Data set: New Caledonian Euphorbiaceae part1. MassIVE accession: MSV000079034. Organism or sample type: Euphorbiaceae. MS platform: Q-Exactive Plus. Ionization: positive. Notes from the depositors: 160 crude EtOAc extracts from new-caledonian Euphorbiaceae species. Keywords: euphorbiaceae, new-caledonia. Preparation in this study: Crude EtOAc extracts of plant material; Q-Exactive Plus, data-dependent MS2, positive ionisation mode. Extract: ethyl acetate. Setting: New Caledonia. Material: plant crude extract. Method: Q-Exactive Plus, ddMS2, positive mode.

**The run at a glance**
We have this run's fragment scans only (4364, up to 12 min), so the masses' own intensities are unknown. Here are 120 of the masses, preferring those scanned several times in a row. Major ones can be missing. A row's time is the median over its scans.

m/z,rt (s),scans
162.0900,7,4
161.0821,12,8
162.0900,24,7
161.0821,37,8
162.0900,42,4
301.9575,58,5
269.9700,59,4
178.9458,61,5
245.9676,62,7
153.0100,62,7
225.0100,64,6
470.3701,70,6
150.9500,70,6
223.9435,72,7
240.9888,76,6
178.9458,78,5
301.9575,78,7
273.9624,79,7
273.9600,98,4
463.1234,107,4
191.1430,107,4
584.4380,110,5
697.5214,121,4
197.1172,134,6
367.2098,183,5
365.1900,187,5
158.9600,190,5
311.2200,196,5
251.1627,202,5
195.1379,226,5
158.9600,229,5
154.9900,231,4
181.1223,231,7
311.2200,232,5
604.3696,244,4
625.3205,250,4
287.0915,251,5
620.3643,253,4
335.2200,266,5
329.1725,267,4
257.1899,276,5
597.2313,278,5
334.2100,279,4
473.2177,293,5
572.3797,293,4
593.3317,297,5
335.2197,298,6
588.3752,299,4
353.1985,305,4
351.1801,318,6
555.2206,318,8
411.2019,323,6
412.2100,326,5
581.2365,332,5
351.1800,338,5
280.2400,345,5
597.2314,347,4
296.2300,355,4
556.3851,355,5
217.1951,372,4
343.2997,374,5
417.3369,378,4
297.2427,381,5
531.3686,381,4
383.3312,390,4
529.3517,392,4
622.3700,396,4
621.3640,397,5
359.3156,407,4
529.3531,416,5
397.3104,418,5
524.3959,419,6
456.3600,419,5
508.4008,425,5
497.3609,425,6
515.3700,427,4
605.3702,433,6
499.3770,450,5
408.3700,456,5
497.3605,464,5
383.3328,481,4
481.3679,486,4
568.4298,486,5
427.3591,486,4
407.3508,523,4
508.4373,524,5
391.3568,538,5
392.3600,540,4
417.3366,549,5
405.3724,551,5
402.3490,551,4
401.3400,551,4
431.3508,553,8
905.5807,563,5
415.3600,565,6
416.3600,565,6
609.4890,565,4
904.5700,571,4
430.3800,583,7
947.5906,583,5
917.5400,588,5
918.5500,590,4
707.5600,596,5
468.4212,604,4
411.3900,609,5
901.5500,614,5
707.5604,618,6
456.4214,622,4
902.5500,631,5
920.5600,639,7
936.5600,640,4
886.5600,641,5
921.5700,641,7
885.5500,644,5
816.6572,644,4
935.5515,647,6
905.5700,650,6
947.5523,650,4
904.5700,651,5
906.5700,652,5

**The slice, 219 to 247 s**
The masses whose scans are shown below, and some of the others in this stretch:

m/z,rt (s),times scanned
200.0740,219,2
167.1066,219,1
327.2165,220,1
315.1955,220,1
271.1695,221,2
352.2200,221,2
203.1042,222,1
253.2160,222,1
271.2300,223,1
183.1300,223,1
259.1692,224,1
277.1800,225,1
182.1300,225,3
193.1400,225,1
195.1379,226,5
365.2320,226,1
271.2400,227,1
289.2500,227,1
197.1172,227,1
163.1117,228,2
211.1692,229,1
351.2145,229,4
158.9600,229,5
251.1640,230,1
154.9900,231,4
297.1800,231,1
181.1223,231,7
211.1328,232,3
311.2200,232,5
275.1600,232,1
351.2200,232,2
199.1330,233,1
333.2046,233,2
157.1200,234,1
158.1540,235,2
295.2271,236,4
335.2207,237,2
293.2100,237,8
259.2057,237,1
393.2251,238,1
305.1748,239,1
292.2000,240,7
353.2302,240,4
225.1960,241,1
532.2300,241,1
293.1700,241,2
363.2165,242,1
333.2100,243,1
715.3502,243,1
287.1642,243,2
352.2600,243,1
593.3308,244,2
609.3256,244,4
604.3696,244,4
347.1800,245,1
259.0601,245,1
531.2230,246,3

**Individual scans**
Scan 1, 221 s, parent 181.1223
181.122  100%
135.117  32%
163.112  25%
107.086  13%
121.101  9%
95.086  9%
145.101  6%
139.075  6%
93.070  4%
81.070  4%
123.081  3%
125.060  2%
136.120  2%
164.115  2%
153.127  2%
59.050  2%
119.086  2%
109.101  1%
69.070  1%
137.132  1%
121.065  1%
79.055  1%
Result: [M+H]+ of Dihydroactinidiolide (C11H16O2); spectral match. C1(=O)C=C2C(C)(C)CCCC2(C)O1

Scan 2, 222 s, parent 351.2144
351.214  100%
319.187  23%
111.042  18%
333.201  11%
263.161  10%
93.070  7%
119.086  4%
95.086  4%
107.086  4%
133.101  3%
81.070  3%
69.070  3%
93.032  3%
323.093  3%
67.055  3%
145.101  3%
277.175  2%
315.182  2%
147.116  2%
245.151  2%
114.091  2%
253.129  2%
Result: By mass alone: 119.086 C9H11+, 107.086 C8H11+, 95.086 C7H11+, 93.070 C7H9+, 81.070 C6H9+.

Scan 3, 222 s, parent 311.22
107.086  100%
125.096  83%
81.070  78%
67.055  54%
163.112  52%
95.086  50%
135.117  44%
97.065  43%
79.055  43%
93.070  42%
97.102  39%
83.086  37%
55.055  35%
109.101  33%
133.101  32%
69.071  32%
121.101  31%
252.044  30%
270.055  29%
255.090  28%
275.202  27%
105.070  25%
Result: By mass alone: 107.086 C8H11+, 95.086 C7H11+, 81.070 C6H9+, 79.055 C6H7+, 67.055 C5H7+.

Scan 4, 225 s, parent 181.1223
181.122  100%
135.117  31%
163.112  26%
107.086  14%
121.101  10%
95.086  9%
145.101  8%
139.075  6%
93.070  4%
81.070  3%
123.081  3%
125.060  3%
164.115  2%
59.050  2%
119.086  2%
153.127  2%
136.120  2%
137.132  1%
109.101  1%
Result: Dihydroactinidiolide, C11H16O2, [M+H]+, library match (level 2). SMILES CC1(C)CCCC2(C)OC(=O)C=C12

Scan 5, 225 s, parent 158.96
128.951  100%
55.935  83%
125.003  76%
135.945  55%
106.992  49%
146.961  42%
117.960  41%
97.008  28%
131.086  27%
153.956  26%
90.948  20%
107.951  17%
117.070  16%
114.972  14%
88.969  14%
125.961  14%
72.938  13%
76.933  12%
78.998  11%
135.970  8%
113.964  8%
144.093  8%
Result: Likely inorganic or metal-containing ion.

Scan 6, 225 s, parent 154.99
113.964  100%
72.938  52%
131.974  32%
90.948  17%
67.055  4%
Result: Likely inorganic or metal-containing ion.

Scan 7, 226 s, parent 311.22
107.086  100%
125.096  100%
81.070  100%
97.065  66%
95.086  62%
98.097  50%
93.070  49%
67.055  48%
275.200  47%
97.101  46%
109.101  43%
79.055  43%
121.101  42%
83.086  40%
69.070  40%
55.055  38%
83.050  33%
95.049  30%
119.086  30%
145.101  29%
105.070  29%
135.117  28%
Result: By mass alone: 107.086 C8H11+, 98.097 C6H12N+, 95.086 C7H11+, 93.070 C7H9+, 81.070 C6H9+.

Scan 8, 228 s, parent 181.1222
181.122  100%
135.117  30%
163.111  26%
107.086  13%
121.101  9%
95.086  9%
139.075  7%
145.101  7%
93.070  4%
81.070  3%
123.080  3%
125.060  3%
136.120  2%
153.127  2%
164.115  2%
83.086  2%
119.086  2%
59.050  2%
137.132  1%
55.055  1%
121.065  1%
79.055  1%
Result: Neutral formula C11H16O2 ([M+H]+); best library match Dihydroactinidiolide, SMILES CC1(C)CCCC2(C)OC(=O)C=C12.

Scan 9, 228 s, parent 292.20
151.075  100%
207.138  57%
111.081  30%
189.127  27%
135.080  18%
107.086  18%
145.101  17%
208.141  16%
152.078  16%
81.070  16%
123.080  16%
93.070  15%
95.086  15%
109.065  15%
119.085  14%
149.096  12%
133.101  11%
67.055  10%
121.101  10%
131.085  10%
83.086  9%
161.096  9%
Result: Tentative composition C18H27O3+. What was isolated is the M+1 isotope of that ion.

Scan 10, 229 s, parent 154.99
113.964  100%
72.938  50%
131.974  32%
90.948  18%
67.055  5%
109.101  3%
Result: Likely inorganic or metal-containing ion.

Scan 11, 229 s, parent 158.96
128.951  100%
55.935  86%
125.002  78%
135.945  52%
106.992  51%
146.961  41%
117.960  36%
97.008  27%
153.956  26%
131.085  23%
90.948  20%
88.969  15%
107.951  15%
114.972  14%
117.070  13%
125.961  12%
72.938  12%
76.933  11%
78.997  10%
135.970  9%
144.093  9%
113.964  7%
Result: Likely inorganic or metal-containing ion.

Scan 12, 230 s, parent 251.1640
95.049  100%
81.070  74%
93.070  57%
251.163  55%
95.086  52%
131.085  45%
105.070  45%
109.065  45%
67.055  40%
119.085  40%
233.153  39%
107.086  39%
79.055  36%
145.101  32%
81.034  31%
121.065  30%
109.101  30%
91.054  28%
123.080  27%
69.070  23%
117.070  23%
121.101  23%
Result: [M+H]+ of C15H22O3; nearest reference C12C(=C)CCCC1(C)CCC(C(=C)C(=O)O)C2O, or a close isomer.

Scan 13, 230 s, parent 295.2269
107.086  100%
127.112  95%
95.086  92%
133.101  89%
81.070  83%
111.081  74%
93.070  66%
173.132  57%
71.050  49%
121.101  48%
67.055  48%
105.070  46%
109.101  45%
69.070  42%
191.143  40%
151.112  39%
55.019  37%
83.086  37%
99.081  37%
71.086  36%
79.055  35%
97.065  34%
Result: [M+H]+ of C18H30O3. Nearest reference: FA 18:3;O; the fit is partial. Only the carbons, unsaturation and extra oxygens of the chain are known.

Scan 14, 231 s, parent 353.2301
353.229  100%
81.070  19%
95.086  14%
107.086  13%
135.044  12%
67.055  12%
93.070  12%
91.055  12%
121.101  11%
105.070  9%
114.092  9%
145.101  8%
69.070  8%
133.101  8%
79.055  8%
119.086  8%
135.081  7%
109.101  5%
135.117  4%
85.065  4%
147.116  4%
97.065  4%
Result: By mass alone: 107.086 C8H11+, 95.086 C7H11+, 93.070 C7H9+, 81.070 C6H9+, 67.055 C5H7+.

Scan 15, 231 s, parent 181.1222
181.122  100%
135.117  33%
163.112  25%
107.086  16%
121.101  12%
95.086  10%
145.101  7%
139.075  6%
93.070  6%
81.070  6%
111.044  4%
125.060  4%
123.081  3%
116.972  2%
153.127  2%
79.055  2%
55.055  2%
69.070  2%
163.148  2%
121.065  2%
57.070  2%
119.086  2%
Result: Level 2: Dihydroactinidiolide | C11H16O2 | [M+H]+ | CC1(C)CCCC2(C)OC(=O)C=C12

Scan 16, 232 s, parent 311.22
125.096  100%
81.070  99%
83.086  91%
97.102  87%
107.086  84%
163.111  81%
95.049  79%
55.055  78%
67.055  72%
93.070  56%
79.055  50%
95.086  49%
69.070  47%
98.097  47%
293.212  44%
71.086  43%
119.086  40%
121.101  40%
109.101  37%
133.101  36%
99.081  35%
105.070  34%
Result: By mass alone: 107.086 C8H11+, 97.102 C7H13+, 83.086 C6H11+, 81.070 C6H9+, 55.055 C4H7+.

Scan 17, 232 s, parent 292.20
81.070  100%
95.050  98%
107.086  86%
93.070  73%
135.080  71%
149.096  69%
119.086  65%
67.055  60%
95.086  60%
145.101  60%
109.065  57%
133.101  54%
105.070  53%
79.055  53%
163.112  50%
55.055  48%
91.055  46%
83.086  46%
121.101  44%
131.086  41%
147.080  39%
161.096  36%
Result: By mass alone: 119.086 C9H11+, 107.086 C8H11+, 93.070 C7H9+, 81.070 C6H9+, 67.055 C5H7+.

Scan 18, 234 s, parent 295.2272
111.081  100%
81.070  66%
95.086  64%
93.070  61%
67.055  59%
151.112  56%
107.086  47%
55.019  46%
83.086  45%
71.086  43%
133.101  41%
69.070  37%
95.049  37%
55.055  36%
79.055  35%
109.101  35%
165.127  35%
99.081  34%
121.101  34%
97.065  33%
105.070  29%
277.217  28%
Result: Best formula C18H30O3 as [M+H]+; not identified further.

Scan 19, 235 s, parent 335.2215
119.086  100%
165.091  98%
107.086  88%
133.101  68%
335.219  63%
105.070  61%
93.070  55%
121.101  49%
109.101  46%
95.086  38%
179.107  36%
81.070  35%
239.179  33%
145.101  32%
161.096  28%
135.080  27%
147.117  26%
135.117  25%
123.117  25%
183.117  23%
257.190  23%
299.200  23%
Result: Tentative: 7-hydroxy-1,4a-dimethyl-9-oxo-7-propan-2-yl-2,3,4,4b,5,6,10,10a-octahydrophenanthrene-1-carboxylic acid (C20H30O4, [M+H]+), CC(C)C1(O)C=C2C(=O)CC3C(C)(C(=O)O)CCCC3(C)C2CC1, or a close isomer.

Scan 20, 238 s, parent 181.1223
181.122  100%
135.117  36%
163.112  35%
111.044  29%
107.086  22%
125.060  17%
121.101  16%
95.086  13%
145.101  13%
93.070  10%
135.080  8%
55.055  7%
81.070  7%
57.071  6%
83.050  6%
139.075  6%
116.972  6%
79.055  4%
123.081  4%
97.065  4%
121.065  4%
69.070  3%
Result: Putatively Dihydroactinidiolide (C11H16O2, [M+H]+): CC1(C)CCCC2(C)OC(=O)C=C12

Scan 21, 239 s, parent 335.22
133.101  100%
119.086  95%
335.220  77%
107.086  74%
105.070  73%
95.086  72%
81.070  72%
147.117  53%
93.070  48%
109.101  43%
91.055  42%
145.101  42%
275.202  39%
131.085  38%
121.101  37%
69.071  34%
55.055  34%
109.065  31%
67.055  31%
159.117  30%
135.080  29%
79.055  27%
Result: Tentative: 7-hydroxy-1,4a-dimethyl-9-oxo-7-propan-2-yl-2,3,4,4b,5,6,10,10a-octahydrophenanthrene-1-carboxylic acid (C20H30O4, [M+H]+), CC(C)C1(O)C=C2C(=O)CC3C(C)(C(=O)O)CCCC3(C)C2CC1, or a close isomer.

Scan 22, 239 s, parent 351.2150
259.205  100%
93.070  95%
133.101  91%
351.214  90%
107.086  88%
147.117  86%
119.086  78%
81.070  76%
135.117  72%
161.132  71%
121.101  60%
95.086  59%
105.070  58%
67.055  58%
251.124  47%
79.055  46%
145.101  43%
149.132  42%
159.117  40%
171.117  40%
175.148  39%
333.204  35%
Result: Formula only (level 4): C20H30O5, [M+H]+.

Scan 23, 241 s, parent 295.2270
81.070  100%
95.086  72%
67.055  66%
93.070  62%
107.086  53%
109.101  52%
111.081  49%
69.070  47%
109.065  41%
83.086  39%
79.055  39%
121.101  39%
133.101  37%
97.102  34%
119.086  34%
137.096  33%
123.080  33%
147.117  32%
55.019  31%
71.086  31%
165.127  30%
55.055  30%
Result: FA 18:3;O, C18H30O3, [M+H]+ (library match).

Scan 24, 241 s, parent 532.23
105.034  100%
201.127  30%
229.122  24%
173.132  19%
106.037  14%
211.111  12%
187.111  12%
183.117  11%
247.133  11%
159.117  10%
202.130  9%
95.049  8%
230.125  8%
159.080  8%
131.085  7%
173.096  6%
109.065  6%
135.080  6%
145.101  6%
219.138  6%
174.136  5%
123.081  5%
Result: Tentative composition C28H35O10+. What was isolated is the M+1 isotope of that ion.

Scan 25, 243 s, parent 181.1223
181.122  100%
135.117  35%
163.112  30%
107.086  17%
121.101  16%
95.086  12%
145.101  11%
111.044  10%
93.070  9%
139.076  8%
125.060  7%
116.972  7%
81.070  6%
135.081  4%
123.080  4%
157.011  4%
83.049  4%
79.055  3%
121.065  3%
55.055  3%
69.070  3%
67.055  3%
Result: Level 2: Dihydroactinidiolide | C11H16O2 | [M+H]+ | CC1(C)CCCC2(C)OC(=O)C=C12

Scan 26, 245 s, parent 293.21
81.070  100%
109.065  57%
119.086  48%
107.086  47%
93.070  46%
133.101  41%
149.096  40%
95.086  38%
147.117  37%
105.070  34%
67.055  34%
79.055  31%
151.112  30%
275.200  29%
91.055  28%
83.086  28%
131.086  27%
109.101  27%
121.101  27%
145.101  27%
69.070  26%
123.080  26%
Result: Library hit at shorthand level: FA 18:3;O2 | C18H30O4 | [M+H-H2O]+.

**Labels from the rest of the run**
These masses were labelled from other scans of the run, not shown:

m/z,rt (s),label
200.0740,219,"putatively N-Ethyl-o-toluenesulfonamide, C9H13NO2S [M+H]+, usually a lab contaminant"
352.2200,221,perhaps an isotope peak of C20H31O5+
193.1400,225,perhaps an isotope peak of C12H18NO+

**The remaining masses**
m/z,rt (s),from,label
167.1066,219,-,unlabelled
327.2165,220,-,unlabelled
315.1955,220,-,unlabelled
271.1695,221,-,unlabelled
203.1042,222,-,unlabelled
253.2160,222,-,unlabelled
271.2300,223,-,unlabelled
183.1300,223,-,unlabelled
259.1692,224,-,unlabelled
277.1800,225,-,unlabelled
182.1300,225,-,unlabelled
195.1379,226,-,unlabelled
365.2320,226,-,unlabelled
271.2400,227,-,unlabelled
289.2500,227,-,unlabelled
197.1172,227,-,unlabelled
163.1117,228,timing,probably [M+H-H2O]+ of the molecule that gives 181.1223 (putatively Dihydroactinidiolide)
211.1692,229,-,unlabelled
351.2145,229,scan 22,probably C20H30O5 [M+H]+
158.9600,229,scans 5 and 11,probably an inorganic or metal-containing ion
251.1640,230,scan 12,"tentatively C=C(C(=O)O)C1CCC2(C)CCCC(=C)C2C1O or an isomer, C15H22O3 [M+H]+"
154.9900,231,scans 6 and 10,probably an inorganic or metal-containing ion
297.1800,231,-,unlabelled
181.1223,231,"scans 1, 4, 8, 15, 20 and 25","putatively Dihydroactinidiolide, C11H16O2 [M+H]+"
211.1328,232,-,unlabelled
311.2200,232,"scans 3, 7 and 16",unlabelled
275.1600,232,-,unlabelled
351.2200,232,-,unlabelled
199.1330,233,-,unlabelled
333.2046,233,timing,probably [M+H-H2O]+ of the molecule that gives 351.2145 (C20H30O5)
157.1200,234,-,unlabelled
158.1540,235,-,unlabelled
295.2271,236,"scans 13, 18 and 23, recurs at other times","putatively FA 18:3;O, C18H30O3 [M+H]+ (perhaps background, or a peak's tail)"
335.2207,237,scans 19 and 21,"tentatively 7-hydroxy-1,4a-dimethyl-9-oxo-7-propan-2-yl-2,3,4,4b,5,6,10,10a-octahydrophenanthrene-1-carboxylic acid or an isomer, C20H30O4 [M+H]+"
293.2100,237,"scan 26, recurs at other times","putatively FA 18:3;O2, C18H30O4 [M+H-H2O]+ (perhaps background, or a peak's tail)"
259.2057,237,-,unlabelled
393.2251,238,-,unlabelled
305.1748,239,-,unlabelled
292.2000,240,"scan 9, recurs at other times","perhaps an isotope peak of C18H27O3+ (perhaps background, or a peak's tail)"
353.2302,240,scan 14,unlabelled
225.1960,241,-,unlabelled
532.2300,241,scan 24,perhaps an isotope peak of C28H35O10+
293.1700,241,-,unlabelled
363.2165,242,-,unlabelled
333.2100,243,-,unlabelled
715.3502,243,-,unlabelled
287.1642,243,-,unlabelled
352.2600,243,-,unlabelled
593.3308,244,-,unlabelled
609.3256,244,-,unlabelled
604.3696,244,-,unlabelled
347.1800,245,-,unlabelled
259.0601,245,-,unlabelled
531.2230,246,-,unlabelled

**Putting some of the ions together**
- At 229 s, 2 masses probably come from one molecule, C20H30O5: 351.2145 [M+H]+ and 333.2046 [M+H-H2O]+.
- At 231 s, 2 masses probably come from one molecule, putatively Dihydroactinidiolide (C11H16O2): 181.1223 [M+H]+ and 163.1117 [M+H-H2O]+.